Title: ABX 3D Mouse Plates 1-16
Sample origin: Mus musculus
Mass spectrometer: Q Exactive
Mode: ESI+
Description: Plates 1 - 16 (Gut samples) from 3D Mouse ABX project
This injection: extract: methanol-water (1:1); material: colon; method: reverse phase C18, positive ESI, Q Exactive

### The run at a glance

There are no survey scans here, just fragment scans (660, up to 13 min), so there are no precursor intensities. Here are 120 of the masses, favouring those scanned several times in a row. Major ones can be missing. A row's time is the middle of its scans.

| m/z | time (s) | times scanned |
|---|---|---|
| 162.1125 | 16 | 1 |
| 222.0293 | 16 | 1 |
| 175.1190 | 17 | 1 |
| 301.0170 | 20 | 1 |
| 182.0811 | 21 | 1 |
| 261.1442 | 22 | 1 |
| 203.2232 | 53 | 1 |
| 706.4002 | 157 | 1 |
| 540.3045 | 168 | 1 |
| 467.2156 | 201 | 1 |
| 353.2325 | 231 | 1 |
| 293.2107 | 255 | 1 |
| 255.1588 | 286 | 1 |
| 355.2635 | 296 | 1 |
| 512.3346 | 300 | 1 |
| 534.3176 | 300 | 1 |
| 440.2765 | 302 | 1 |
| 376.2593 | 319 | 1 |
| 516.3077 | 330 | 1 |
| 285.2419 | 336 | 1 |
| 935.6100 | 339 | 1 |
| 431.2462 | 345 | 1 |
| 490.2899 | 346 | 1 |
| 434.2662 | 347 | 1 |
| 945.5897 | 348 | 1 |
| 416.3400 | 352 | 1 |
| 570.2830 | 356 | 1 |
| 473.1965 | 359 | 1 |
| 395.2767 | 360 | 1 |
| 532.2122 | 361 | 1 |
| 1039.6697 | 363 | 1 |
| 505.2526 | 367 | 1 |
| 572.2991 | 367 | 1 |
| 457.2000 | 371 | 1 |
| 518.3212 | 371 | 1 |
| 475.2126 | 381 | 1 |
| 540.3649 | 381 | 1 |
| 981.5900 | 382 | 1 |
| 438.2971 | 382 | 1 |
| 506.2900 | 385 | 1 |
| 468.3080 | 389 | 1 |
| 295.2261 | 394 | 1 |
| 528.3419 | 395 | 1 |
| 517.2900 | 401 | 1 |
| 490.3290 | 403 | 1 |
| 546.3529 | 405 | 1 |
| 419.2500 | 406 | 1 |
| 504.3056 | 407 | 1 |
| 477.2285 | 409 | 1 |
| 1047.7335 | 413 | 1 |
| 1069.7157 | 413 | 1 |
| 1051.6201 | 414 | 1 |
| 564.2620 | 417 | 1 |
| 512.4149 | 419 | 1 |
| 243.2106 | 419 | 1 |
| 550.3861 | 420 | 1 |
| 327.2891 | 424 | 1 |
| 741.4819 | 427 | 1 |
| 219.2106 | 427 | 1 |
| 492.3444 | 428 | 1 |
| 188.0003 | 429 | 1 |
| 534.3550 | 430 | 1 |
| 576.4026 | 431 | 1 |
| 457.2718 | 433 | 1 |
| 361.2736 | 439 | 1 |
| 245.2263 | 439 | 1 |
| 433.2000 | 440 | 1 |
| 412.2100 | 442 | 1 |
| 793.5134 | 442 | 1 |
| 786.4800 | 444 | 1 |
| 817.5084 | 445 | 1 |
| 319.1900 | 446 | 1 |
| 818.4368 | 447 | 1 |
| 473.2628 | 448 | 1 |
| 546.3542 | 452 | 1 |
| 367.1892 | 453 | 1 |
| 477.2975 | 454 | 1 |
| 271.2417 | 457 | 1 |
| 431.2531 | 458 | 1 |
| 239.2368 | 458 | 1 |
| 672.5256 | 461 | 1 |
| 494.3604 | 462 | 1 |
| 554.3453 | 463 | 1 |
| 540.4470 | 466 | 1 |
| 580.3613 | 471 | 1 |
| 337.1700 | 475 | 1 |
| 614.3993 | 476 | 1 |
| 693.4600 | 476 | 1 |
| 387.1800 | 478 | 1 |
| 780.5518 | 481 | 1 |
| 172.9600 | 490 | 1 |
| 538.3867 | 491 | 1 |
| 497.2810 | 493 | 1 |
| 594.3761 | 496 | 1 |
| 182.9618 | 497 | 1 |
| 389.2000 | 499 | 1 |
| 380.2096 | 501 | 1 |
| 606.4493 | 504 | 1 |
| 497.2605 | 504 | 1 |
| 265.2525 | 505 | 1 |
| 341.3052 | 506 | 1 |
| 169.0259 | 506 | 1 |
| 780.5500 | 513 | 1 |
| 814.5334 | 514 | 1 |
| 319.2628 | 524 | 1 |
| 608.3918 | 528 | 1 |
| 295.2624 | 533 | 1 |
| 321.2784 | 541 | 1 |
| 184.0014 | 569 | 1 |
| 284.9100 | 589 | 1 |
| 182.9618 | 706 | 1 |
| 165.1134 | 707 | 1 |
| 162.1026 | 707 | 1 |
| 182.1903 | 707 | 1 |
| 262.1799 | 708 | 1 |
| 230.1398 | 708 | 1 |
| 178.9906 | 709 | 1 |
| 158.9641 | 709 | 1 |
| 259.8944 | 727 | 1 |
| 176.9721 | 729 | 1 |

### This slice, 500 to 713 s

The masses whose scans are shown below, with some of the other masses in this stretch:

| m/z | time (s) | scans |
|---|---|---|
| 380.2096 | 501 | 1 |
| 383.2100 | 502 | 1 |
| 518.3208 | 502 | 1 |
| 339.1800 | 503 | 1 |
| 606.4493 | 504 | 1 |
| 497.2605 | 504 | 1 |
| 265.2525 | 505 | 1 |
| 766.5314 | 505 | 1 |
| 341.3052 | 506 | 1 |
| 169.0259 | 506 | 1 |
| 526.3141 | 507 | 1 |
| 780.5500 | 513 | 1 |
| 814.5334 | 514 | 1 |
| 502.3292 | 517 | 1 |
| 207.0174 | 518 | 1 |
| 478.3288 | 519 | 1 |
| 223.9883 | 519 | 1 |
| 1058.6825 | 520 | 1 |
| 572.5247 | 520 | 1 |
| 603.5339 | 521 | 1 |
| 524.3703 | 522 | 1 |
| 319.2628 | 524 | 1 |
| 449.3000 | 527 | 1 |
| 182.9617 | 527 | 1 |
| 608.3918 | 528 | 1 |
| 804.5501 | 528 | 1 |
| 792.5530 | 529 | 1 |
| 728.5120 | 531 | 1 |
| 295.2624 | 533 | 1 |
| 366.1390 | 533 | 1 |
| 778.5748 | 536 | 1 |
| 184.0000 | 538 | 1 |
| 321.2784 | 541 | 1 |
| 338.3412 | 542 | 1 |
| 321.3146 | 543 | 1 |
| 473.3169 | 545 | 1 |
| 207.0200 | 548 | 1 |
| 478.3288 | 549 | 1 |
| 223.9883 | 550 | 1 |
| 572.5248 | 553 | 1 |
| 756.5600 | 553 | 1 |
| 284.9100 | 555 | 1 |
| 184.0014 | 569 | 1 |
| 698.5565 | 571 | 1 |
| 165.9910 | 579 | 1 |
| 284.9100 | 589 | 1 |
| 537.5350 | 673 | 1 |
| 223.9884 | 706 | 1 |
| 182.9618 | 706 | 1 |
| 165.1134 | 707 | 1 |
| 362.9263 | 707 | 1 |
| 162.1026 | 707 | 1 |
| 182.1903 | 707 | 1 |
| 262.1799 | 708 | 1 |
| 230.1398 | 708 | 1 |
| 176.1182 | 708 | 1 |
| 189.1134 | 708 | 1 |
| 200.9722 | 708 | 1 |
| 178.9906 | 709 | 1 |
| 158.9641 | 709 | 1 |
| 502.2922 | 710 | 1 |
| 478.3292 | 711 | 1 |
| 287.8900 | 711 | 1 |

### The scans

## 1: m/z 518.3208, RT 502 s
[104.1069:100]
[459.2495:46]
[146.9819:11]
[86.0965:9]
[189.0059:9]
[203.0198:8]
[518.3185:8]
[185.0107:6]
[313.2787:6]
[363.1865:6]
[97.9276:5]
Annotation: C24H50NO7P, seen as [M+Na]+: LPC 16:0.
Annotated peaks: 86.0965: C5H12N+; 104.1069: C5H14NO+; 146.9819: C2H5NaO4P+; 459.2495: C21H41NaO7P+ (loss of C3H9N); 518.3185: C24H50NNaO7P+ (precursor)

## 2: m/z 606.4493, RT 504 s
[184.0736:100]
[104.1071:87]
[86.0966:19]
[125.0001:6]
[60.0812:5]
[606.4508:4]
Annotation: lysophosphatidylcholine; LPC 24:1; C32H64NO7P; [M+H]+.
Annotated peaks: 60.0812: C3H10N+; 86.0966: C5H12N+; 104.1071: C5H14NO+; 125.0001: C2H6O4P+; 184.0736: C5H15NO4P+; 606.4508: C32H65NO7P+ (precursor)

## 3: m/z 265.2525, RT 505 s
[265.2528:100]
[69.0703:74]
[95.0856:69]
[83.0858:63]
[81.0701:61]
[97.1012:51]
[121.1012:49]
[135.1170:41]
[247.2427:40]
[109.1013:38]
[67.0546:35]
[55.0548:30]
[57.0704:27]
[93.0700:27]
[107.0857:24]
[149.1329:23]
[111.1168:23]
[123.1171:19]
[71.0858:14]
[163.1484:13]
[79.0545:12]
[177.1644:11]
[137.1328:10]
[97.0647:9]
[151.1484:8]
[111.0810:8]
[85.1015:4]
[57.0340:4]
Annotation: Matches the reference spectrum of FA 18:1: C18H34O2, ion [M+H-H2O]+.
Annotated peaks: 55.0548: C4H7+; 57.0340: C3H5O+; 57.0704: C4H9+; 67.0546: C5H7+ (loss of C13H26O); 69.0703: C5H9+ (loss of C13H24O); 71.0858: C5H11+ (loss of C13H22O); 79.0545: C6H7+ (loss of C12H26O); 81.0701: C6H9+ (loss of C12H24O); 83.0858: C6H11+ (loss of C12H22O); 85.1015: C6H13+ (loss of C12H20O); 93.0700: C7H9+ (loss of C11H24O); 95.0856: C7H11+ (loss of C11H22O); 97.0647: C6H9O+ (loss of C12H24); 97.1012: C7H13+ (loss of C11H20O); 107.0857: C8H11+ (loss of C10H22O); 109.1013: C8H13+ (loss of C10H20O); 111.0810: C7H11O+ (loss of C11H22); 111.1168: C8H15+ (loss of C10H18O); 121.1012: C9H13+ (loss of C9H20O); 123.1171: C9H15+ (loss of C9H18O); 135.1170: C10H15+ (loss of C8H18O); 137.1328: C10H17+ (loss of C8H16O); 149.1329: C11H17+ (loss of C7H16O); 151.1484: C11H19+ (loss of C7H14O); 163.1484: C12H19+ (loss of C6H14O); 177.1644: C13H21+ (loss of C5H12O); 247.2427: C18H31+ (loss of H2O); 265.2528: C18H33O+ (precursor)

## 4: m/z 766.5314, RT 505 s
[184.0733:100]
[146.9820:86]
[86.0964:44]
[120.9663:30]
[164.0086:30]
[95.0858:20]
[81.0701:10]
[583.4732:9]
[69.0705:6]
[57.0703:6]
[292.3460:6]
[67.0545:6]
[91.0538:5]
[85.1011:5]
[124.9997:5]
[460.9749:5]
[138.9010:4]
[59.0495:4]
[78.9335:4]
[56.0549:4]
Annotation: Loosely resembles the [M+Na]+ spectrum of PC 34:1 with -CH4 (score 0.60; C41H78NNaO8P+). Low-mass fragments fit 95.0858 C7H11+, 91.0538 C7H7+, 86.0964 C5H12N+, 85.1011 C6H13+, 81.0701 C6H9+, 69.0705 C5H9+, 67.0545 C5H7+, 57.0703 C4H9+.

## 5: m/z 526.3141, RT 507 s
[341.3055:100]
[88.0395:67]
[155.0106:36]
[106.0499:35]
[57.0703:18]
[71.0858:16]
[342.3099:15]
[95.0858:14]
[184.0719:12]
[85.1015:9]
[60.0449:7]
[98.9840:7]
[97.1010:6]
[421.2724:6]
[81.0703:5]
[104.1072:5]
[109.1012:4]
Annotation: [M+H]+ of LPS 18:0, C24H48NO9P.
Annotated peaks: 57.0703: C4H9+; 60.0449: C2H6NO+; 71.0858: C5H11+; 81.0703: C6H9+; 85.1015: C6H13+; 88.0395: C3H6NO2+; 95.0858: C7H11+; 97.1010: C7H13+; 98.9840: H4O4P+; 104.1072: C5H14NO+; 106.0499: C3H8NO3+; 109.1012: C8H13+; 155.0106: C3H8O5P+; 341.3055: C21H41O3+ (loss of C3H8NO6P); 421.2724: C21H42O6P+ (loss of C3H7NO3)

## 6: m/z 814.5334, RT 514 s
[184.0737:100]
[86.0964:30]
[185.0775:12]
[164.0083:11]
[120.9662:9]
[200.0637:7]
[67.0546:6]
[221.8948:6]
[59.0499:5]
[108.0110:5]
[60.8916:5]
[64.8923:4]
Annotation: Level 4: C47H77NO8P+.
Annotated peaks: 59.0499: C3H7O+; 67.0546: C5H7+; 86.0964: C5H12N+; 184.0737: C5H15NO4P+

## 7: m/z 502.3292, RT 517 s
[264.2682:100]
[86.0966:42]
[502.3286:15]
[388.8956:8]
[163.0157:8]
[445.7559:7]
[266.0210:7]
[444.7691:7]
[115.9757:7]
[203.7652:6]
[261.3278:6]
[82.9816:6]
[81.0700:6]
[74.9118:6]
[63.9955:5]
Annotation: Tentative formulas, best first: C26H49NO6P+ 0.60. If right, neutral C26H48NO6P, [M+H]+. If C26H49NO6P+: assigned product ions: 264.2682 C18H34N+, 163.0157 C5H8O4P+, 86.0966 C5H12N+, 81.0700 C6H9+.

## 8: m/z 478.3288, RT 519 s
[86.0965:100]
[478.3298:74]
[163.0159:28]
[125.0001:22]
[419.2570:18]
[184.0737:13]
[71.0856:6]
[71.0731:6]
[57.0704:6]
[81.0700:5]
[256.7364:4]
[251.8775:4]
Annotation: [M+H-H2O]+ of LPC 16:0, C24H50NO7P.
Annotated peaks: 57.0704: C4H9+; 71.0856: C5H11+; 81.0700: C6H9+; 86.0965: C5H12N+; 125.0001: C2H6O4P+; 163.0159: C5H8O4P+; 184.0737: C5H15NO4P+; 419.2570: C21H40O6P+ (loss of C3H9N); 478.3298: C24H49NO6P+ (precursor)

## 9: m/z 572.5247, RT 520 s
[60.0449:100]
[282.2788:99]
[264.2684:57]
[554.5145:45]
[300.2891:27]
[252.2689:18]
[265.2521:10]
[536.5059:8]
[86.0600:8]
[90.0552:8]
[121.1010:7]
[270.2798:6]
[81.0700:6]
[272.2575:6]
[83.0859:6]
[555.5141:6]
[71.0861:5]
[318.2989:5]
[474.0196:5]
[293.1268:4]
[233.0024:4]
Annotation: The ion is C34H70NO5+.
Annotated peaks: 60.0449: C2H6NO+; 71.0861: C5H11+; 81.0700: C6H9+; 83.0859: C6H11+; 86.0600: C4H8NO+; 90.0552: C3H8NO2+; 121.1010: C9H13+; 252.2689: C17H34N+; 264.2684: C18H34N+; 265.2521: C18H33O+; 270.2798: C17H36NO+; 272.2575: C16H34NO2+; 282.2788: C18H36NO+; 300.2891: C18H38NO2+; 536.5059: C34H66NO3+ (loss of 2 H2O); 554.5145: C34H68NO4+ (loss of H2O)

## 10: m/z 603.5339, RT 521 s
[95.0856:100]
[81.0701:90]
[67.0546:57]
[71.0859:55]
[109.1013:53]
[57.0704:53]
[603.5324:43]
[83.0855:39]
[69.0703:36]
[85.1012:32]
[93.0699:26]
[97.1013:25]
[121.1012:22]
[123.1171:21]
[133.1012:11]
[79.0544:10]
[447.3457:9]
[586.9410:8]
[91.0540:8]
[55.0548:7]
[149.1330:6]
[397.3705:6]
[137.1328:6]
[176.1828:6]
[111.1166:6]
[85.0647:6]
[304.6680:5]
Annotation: The ion is C39H71O4+.
Annotated peaks: 55.0548: C4H7+; 57.0704: C4H9+; 67.0546: C5H7+; 69.0703: C5H9+; 71.0859: C5H11+; 79.0544: C6H7+; 81.0701: C6H9+; 83.0855: C6H11+; 85.0647: C5H9O+; 85.1012: C6H13+; 91.0540: C7H7+; 93.0699: C7H9+; 95.0856: C7H11+; 97.1013: C7H13+; 109.1013: C8H13+; 111.1166: C8H15+; 121.1012: C9H13+; 123.1171: C9H15+; 133.1012: C10H13+; 137.1328: C10H17+; 149.1330: C11H17+; 447.3457: C28H47O4+ (loss of C11H24); 603.5324: C39H71O4+ (precursor)

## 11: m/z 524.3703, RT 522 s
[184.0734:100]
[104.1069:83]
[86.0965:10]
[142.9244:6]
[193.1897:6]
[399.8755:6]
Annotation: Level 3: LPC 18:0 | C26H54NO7P | [M+H]+.
Annotated peaks: 86.0965: C5H12N+; 104.1069: C5H14NO+; 184.0734: C5H15NO4P+

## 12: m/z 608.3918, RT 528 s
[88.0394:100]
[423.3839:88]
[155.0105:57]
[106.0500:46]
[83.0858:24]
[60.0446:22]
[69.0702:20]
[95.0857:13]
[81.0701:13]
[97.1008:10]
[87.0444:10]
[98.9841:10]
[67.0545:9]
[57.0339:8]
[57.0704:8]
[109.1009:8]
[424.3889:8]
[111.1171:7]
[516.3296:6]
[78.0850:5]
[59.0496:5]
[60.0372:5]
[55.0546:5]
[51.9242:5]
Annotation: A weak lead: LPS 24:1, C30H58NO9P, [M+H]+.
Annotated peaks: 55.0546: C4H7+; 57.0339: C3H5O+; 57.0704: C4H9+; 59.0496: C3H7O+; 60.0446: C2H6NO+; 67.0545: C5H7+; 69.0702: C5H9+; 81.0701: C6H9+; 83.0858: C6H11+; 87.0444: C4H7O2+; 88.0394: C3H6NO2+; 95.0857: C7H11+; 97.1008: C7H13+; 98.9841: H4O4P+; 106.0500: C3H8NO3+; 109.1009: C8H13+; 111.1171: C8H15+; 155.0105: C3H8O5P+; 423.3839: C27H51O3+ (loss of C3H8NO6P); 516.3296: C23H51NO9P+ (loss of C7H8)

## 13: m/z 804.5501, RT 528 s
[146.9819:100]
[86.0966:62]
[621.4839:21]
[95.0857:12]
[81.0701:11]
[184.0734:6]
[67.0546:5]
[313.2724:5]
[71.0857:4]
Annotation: Likely formula C44H80NO8P ([M+Na]+, ion C44H80NNaO8P+). Class: Glycerophospholipids.
Annotated peaks: 67.0546: C5H7+; 71.0857: C5H11+; 81.0701: C6H9+; 86.0966: C5H12N+; 95.0857: C7H11+; 146.9819: C2H5NaO4P+

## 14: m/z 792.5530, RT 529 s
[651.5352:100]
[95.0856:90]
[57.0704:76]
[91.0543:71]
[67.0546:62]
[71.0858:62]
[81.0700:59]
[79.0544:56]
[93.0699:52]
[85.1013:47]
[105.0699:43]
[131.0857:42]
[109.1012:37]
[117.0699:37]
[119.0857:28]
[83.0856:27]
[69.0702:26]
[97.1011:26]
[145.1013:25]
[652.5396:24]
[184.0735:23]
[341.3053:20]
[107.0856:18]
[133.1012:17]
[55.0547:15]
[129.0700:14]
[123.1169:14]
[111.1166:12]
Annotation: The ion is C45H79NO8P+. Class: Glycerophospholipids.
Annotated peaks: 55.0547: C4H7+; 57.0704: C4H9+; 67.0546: C5H7+; 69.0702: C5H9+; 71.0858: C5H11+; 79.0544: C6H7+; 81.0700: C6H9+; 83.0856: C6H11+; 85.1013: C6H13+; 91.0543: C7H7+; 93.0699: C7H9+; 95.0856: C7H11+; 97.1011: C7H13+; 105.0699: C8H9+; 107.0856: C8H11+; 109.1012: C8H13+; 111.1166: C8H15+; 117.0699: C9H9+; 119.0857: C9H11+; 123.1169: C9H15+; 129.0700: C10H9+; 131.0857: C10H11+; 133.1012: C10H13+; 145.1013: C11H13+; 184.0735: C5H15NO4P+; 341.3053: C21H41O3+; 651.5352: C43H71O4+ (loss of C2H8NO4P)

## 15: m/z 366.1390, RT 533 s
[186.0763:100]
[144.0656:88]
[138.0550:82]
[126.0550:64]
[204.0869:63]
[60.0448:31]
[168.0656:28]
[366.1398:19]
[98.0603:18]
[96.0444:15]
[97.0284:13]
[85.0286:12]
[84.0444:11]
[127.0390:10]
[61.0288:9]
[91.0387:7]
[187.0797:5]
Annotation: The ion is C14H24NO10+.
Annotated peaks: 60.0448: C2H6NO+; 61.0288: C2H5O2+; 84.0444: C4H6NO+; 85.0286: C4H5O2+; 91.0387: C3H7O3+; 96.0444: C5H6NO+; 97.0284: C5H5O2+; 98.0603: C5H8NO+; 126.0550: C6H8NO2+; 127.0390: C6H7O3+; 138.0550: C7H8NO2+; 144.0656: C6H10NO3+; 168.0656: C8H10NO3+ (loss of C6H14O7); 186.0763: C8H12NO4+ (loss of C6H12O6); 204.0869: C8H14NO5+ (loss of C6H10O5); 366.1398: C14H24NO10+ (precursor)

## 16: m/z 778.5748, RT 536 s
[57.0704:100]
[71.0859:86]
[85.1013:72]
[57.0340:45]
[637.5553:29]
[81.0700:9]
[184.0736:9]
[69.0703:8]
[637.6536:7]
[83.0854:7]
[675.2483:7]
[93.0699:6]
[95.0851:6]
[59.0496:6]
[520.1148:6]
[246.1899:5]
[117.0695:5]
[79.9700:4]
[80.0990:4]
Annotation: The ion is C45H81NO7P+.
Annotated peaks: 57.0340: C3H5O+; 57.0704: C4H9+; 59.0496: C3H7O+; 69.0703: C5H9+; 71.0859: C5H11+; 81.0700: C6H9+; 83.0854: C6H11+; 85.1013: C6H13+; 93.0699: C7H9+; 95.0851: C7H11+; 117.0695: C9H9+; 184.0736: C5H15NO4P+; 637.5553: C43H73O3+ (loss of C2H8NO4P)

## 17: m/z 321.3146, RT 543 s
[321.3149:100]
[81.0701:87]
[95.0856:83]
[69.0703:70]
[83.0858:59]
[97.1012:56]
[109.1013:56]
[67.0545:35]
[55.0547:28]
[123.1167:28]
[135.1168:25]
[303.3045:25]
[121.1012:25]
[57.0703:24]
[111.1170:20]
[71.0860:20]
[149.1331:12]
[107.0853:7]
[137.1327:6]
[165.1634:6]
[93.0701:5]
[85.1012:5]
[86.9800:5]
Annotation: The ion is C22H41O+.
Annotated peaks: 55.0547: C4H7+; 57.0703: C4H9+; 67.0545: C5H7+; 69.0703: C5H9+; 71.0860: C5H11+; 81.0701: C6H9+; 83.0858: C6H11+; 85.1012: C6H13+; 93.0701: C7H9+; 95.0856: C7H11+; 97.1012: C7H13+; 107.0853: C8H11+; 109.1013: C8H13+; 111.1170: C8H15+; 121.1012: C9H13+; 123.1167: C9H15+ (loss of C13H26O); 135.1168: C10H15+ (loss of C12H26O); 137.1327: C10H17+ (loss of C12H24O); 149.1331: C11H17+ (loss of C11H24O); 165.1634: C12H21+ (loss of C10H20O); 303.3045: C22H39+ (loss of H2O); 321.3149: C22H41O+ (precursor)

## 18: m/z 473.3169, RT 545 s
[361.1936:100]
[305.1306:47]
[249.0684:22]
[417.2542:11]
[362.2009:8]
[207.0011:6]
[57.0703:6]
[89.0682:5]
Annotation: Likely formula C29H45O3P ([M+H]+, ion C29H46O3P+).
Chance of each structure for C29H45O3P [M+H]+: CC(C)(C)c1ccc(OP(C)(=O)Oc2ccc(C(C)(C)C)cc2C(C)(C)C)c(C(C)(C)C)c1, p=25%; bis(2,4-ditert-butylphenyl) methyl phosphite, COP(Oc1ccc(C(C)(C)C)cc1C(C)(C)C)Oc1ccc(C(C)(C)C)cc1C(C)(C)C, p=14%; Cc1cc(C(C)(C)C)c(OP(O)Oc2ccc(C(C)(C)C)cc2C(C)(C)C)c(C(C)(C)C)c1, p=11%; none of these, p=50%
Annotated peaks: 57.0703: C4H9+; 249.0684: C13H14O3P+; 305.1306: C17H22O3P+ (loss of C12H24); 361.1936: C21H30O3P+ (loss of C8H16); 417.2542: C25H38O3P+ (loss of C4H8)

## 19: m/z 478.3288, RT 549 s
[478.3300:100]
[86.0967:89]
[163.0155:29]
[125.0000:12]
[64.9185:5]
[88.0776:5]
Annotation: The ion is C24H49NO6P+.
Annotated peaks: 86.0967: C5H12N+; 125.0000: C2H6O4P+; 163.0155: C5H8O4P+; 478.3300: C24H49NO6P+ (precursor)

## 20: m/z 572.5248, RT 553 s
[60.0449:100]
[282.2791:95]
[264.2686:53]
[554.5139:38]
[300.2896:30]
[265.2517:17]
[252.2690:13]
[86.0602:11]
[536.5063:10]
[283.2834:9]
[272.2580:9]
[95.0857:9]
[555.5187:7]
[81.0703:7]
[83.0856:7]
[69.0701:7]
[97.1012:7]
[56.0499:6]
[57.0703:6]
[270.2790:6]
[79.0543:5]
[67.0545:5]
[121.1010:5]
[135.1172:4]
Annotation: The ion is C34H70NO5+. Class: Sphingolipids.
Annotated peaks: 56.0499: C3H6N+; 57.0703: C4H9+; 60.0449: C2H6NO+; 67.0545: C5H7+; 69.0701: C5H9+; 79.0543: C6H7+; 81.0703: C6H9+; 83.0856: C6H11+; 86.0602: C4H8NO+; 95.0857: C7H11+; 97.1012: C7H13+; 121.1010: C9H13+; 135.1172: C10H15+; 252.2690: C17H34N+; 264.2686: C18H34N+; 265.2517: C18H33O+; 270.2790: C17H36NO+; 272.2580: C16H34NO2+; 282.2791: C18H36NO+; 300.2896: C18H38NO2+; 536.5063: C34H66NO3+ (loss of 2 H2O); 554.5139: C34H68NO4+ (loss of H2O)

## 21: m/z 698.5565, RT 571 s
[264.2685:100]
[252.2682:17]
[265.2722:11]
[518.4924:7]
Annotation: Level 3: HexCer 18:1;O2/16:1 | C40H75NO8 | [M+H]+.
Annotated peaks: 252.2682: C17H34N+; 264.2685: C18H34N+; 518.4924: C34H64NO2+ (loss of C6H12O6)

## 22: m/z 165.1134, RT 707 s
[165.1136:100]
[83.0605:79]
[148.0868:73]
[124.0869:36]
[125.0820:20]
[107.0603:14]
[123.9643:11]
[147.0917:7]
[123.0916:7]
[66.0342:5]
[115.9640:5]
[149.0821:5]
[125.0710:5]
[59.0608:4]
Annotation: The ion is C8H13N4+.
Annotated peaks: 59.0608: C2H7N2+ (loss of C6H6N2); 66.0342: C4H4N+ (loss of C4H9N3); 83.0605: C4H7N2+ (loss of C4H6N2); 107.0603: C6H7N2+ (loss of C2H6N2); 123.0916: C7H11N2+ (loss of CH2N2); 124.0869: C6H10N3+ (loss of C2H3N); 125.0820: C5H9N4+ (loss of C3H4); 148.0868: C8H10N3+ (loss of NH3); 149.0821: C7H9N4+ (loss of CH4); 165.1136: C8H13N4+ (precursor)

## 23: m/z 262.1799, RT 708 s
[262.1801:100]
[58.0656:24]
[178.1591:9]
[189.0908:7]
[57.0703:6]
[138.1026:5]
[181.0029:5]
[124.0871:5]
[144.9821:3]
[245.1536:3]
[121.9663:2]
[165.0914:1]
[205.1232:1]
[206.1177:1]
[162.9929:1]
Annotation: The ion is C16H24NO2+.
Annotated peaks: 57.0703: C4H9+; 58.0656: C3H8N+; 165.0914: C10H13O2+ (loss of C6H11N); 178.1591: C12H20N+ (loss of C4H4O2); 189.0908: C12H13O2+ (loss of C4H11N); 205.1232: C13H17O2+ (loss of C3H7N); 206.1177: C12H16NO2+ (loss of C4H8); 245.1536: C16H21O2+ (loss of NH3); 262.1801: C16H24NO2+ (precursor)

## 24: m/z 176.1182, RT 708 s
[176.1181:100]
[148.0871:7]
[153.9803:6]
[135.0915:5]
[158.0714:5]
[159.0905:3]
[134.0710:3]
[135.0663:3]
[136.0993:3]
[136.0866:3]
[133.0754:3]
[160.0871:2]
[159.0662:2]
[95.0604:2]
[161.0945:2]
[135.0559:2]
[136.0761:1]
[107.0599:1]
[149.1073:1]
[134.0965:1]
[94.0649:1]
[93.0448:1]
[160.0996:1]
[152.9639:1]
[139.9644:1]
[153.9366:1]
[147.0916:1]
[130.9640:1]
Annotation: The ion is C10H14N3+.
Annotated peaks: 93.0448: C5H5N2+ (loss of C5H9N); 94.0649: C6H8N+ (loss of C4H6N2); 95.0604: C5H7N2+ (loss of C5H7N); 107.0599: C6H7N2+ (loss of C4H7N); 133.0754: C8H9N2+ (loss of C2H5N); 134.0710: C7H8N3+ (loss of C3H6); 134.0965: C9H12N+ (loss of CH2N2); 135.0915: C8H11N2+ (loss of C2H3N); 136.0866: C7H10N3+ (loss of C3H4); 136.0993: C8H12N2+•; 147.0916: C9H11N2+ (loss of CH3N); 148.0871: C8H10N3+ (loss of C2H4); 149.1073: C9H13N2+ (loss of HCN); 160.0871: C9H10N3+ (loss of CH4); 160.0996: C10H12N2+•; 161.0945: C9H11N3+•; 176.1181: C10H14N3+ (precursor)

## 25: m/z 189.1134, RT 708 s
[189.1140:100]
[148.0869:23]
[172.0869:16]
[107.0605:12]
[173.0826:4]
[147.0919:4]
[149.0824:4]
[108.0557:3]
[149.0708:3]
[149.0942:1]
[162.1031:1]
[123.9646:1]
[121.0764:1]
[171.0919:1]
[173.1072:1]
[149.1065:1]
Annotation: The ion is C10H13N4+.
Annotated peaks: 107.0605: C6H7N2+ (loss of C4H6N2); 108.0557: C5H6N3+ (loss of C5H7N); 121.0764: C7H9N2+ (loss of C3H4N2); 147.0919: C9H11N2+ (loss of CH2N2); 148.0869: C8H10N3+ (loss of C2H3N); 149.0824: C7H9N4+ (loss of C3H4); 149.1065: C9H13N2+ (loss of CN2); 162.1031: C9H12N3+ (loss of HCN); 172.0869: C10H10N3+ (loss of NH3); 173.0826: C9H9N4+ (loss of CH4); 189.1140: C10H13N4+ (precursor)

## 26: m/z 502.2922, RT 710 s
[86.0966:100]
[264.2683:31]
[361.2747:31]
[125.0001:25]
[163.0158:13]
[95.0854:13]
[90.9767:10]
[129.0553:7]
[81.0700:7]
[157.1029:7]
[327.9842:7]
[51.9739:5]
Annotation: Lipid: LPE 20:4 (C25H44NO7P, [M+H]+). The chain is known only by its carbons and double bonds.
Annotated peaks: 81.0700: C6H9+; 95.0854: C7H11+; 129.0553: C6H9O3+; 163.0158: C5H8O4P+; 264.2683: C18H34N+; 361.2747: C23H37O3+ (loss of C2H8NO4P)

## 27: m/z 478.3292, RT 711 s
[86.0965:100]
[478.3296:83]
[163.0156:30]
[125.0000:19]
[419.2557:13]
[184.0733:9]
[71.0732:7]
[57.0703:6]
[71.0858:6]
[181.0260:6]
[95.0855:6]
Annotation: [M+H-H2O]+ of LPC 16:0, C24H50NO7P.
Annotated peaks: 57.0703: C4H9+; 71.0858: C5H11+; 86.0965: C5H12N+; 95.0855: C7H11+; 125.0000: C2H6O4P+; 163.0156: C5H8O4P+; 181.0260: C5H10O5P+; 184.0733: C5H15NO4P+; 419.2557: C21H40O6P+ (loss of C3H9N); 478.3296: C24H49NO6P+ (precursor)

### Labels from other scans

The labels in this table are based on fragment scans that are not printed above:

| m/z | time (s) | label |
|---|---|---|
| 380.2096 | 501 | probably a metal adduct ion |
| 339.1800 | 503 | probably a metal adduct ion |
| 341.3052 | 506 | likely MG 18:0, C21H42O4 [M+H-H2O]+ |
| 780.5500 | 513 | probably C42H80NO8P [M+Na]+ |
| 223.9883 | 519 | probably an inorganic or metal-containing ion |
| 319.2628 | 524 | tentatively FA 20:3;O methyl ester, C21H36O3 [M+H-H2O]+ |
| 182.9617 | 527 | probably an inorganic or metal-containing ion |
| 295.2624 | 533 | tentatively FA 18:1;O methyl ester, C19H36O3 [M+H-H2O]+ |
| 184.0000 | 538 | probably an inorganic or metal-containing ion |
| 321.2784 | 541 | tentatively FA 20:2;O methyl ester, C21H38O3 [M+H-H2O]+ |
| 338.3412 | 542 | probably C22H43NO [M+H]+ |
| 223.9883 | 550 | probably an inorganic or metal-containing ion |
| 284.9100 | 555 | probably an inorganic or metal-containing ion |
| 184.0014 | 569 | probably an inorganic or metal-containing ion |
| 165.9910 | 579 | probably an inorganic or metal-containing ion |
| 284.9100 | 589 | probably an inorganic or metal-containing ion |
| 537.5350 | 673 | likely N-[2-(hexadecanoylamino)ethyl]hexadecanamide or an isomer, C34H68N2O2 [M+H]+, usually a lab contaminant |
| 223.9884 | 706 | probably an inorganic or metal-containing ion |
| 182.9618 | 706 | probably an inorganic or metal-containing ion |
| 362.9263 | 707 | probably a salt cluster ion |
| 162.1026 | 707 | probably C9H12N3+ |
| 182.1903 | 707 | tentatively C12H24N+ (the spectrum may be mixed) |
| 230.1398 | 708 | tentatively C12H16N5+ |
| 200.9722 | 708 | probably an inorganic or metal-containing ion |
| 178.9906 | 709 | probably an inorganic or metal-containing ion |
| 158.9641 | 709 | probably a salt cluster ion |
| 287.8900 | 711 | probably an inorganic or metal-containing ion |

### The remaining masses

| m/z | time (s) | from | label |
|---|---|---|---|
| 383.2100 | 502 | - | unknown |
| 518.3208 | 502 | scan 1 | putatively LPC 16:0, C24H50NO7P [M+Na]+ |
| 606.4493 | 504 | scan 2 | LPC 24:1, C32H64NO7P [M+H]+ |
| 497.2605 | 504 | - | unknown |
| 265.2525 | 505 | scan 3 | putatively FA 18:1, C18H34O2 [M+H-H2O]+ |
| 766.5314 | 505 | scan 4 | unknown |
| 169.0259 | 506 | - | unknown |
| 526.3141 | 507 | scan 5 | LPS 18:0, C24H48NO9P [M+H]+ |
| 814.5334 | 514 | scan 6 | C47H77NO8P+ |
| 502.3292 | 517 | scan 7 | unknown |
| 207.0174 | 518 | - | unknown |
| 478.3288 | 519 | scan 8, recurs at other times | LPC 16:0, C24H50NO7P [M+H-H2O]+ (perhaps background, or a peak's tail) |
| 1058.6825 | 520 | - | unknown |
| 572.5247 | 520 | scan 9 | C34H70NO5+ |
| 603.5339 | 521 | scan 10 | C39H71O4+ |
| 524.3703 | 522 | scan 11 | LPC 18:0, C26H54NO7P [M+H]+ |
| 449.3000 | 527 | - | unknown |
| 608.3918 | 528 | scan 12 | tentatively LPS 24:1, C30H58NO9P [M+H]+ |
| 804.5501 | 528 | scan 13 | probably C44H80NO8P [M+Na]+ |
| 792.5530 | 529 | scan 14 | C45H79NO8P+ |
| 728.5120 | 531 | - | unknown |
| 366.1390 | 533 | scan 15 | C14H24NO10+ |
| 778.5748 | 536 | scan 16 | C45H81NO7P+ |
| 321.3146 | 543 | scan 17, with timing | probably [M+H-NH3]+ of the molecule that gives 338.3412 (C22H43NO) |
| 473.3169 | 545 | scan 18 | probably C29H45O3P [M+H]+ |
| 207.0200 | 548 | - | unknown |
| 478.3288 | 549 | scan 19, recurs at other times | C24H49NO6P+ (perhaps background, or a peak's tail) |
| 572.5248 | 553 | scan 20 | C34H70NO5+ |
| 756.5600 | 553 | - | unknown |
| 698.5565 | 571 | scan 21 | HexCer 18:1;O2/16:1, C40H75NO8 [M+H]+ |
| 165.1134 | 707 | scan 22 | C8H13N4+ |
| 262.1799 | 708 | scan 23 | C16H24NO2+ |
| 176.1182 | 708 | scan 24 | C10H14N3+ |
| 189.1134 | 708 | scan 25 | C10H13N4+ |
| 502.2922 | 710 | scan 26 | LPE 20:4, C25H44NO7P [M+H]+ |
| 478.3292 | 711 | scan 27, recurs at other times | LPC 16:0, C24H50NO7P [M+H-H2O]+ (perhaps background, or a peak's tail) |

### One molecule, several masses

- At 542 s, 2 masses probably come from one molecule, C22H43NO: 338.3412 [M+H]+ and 321.3146 [M+H-NH3]+.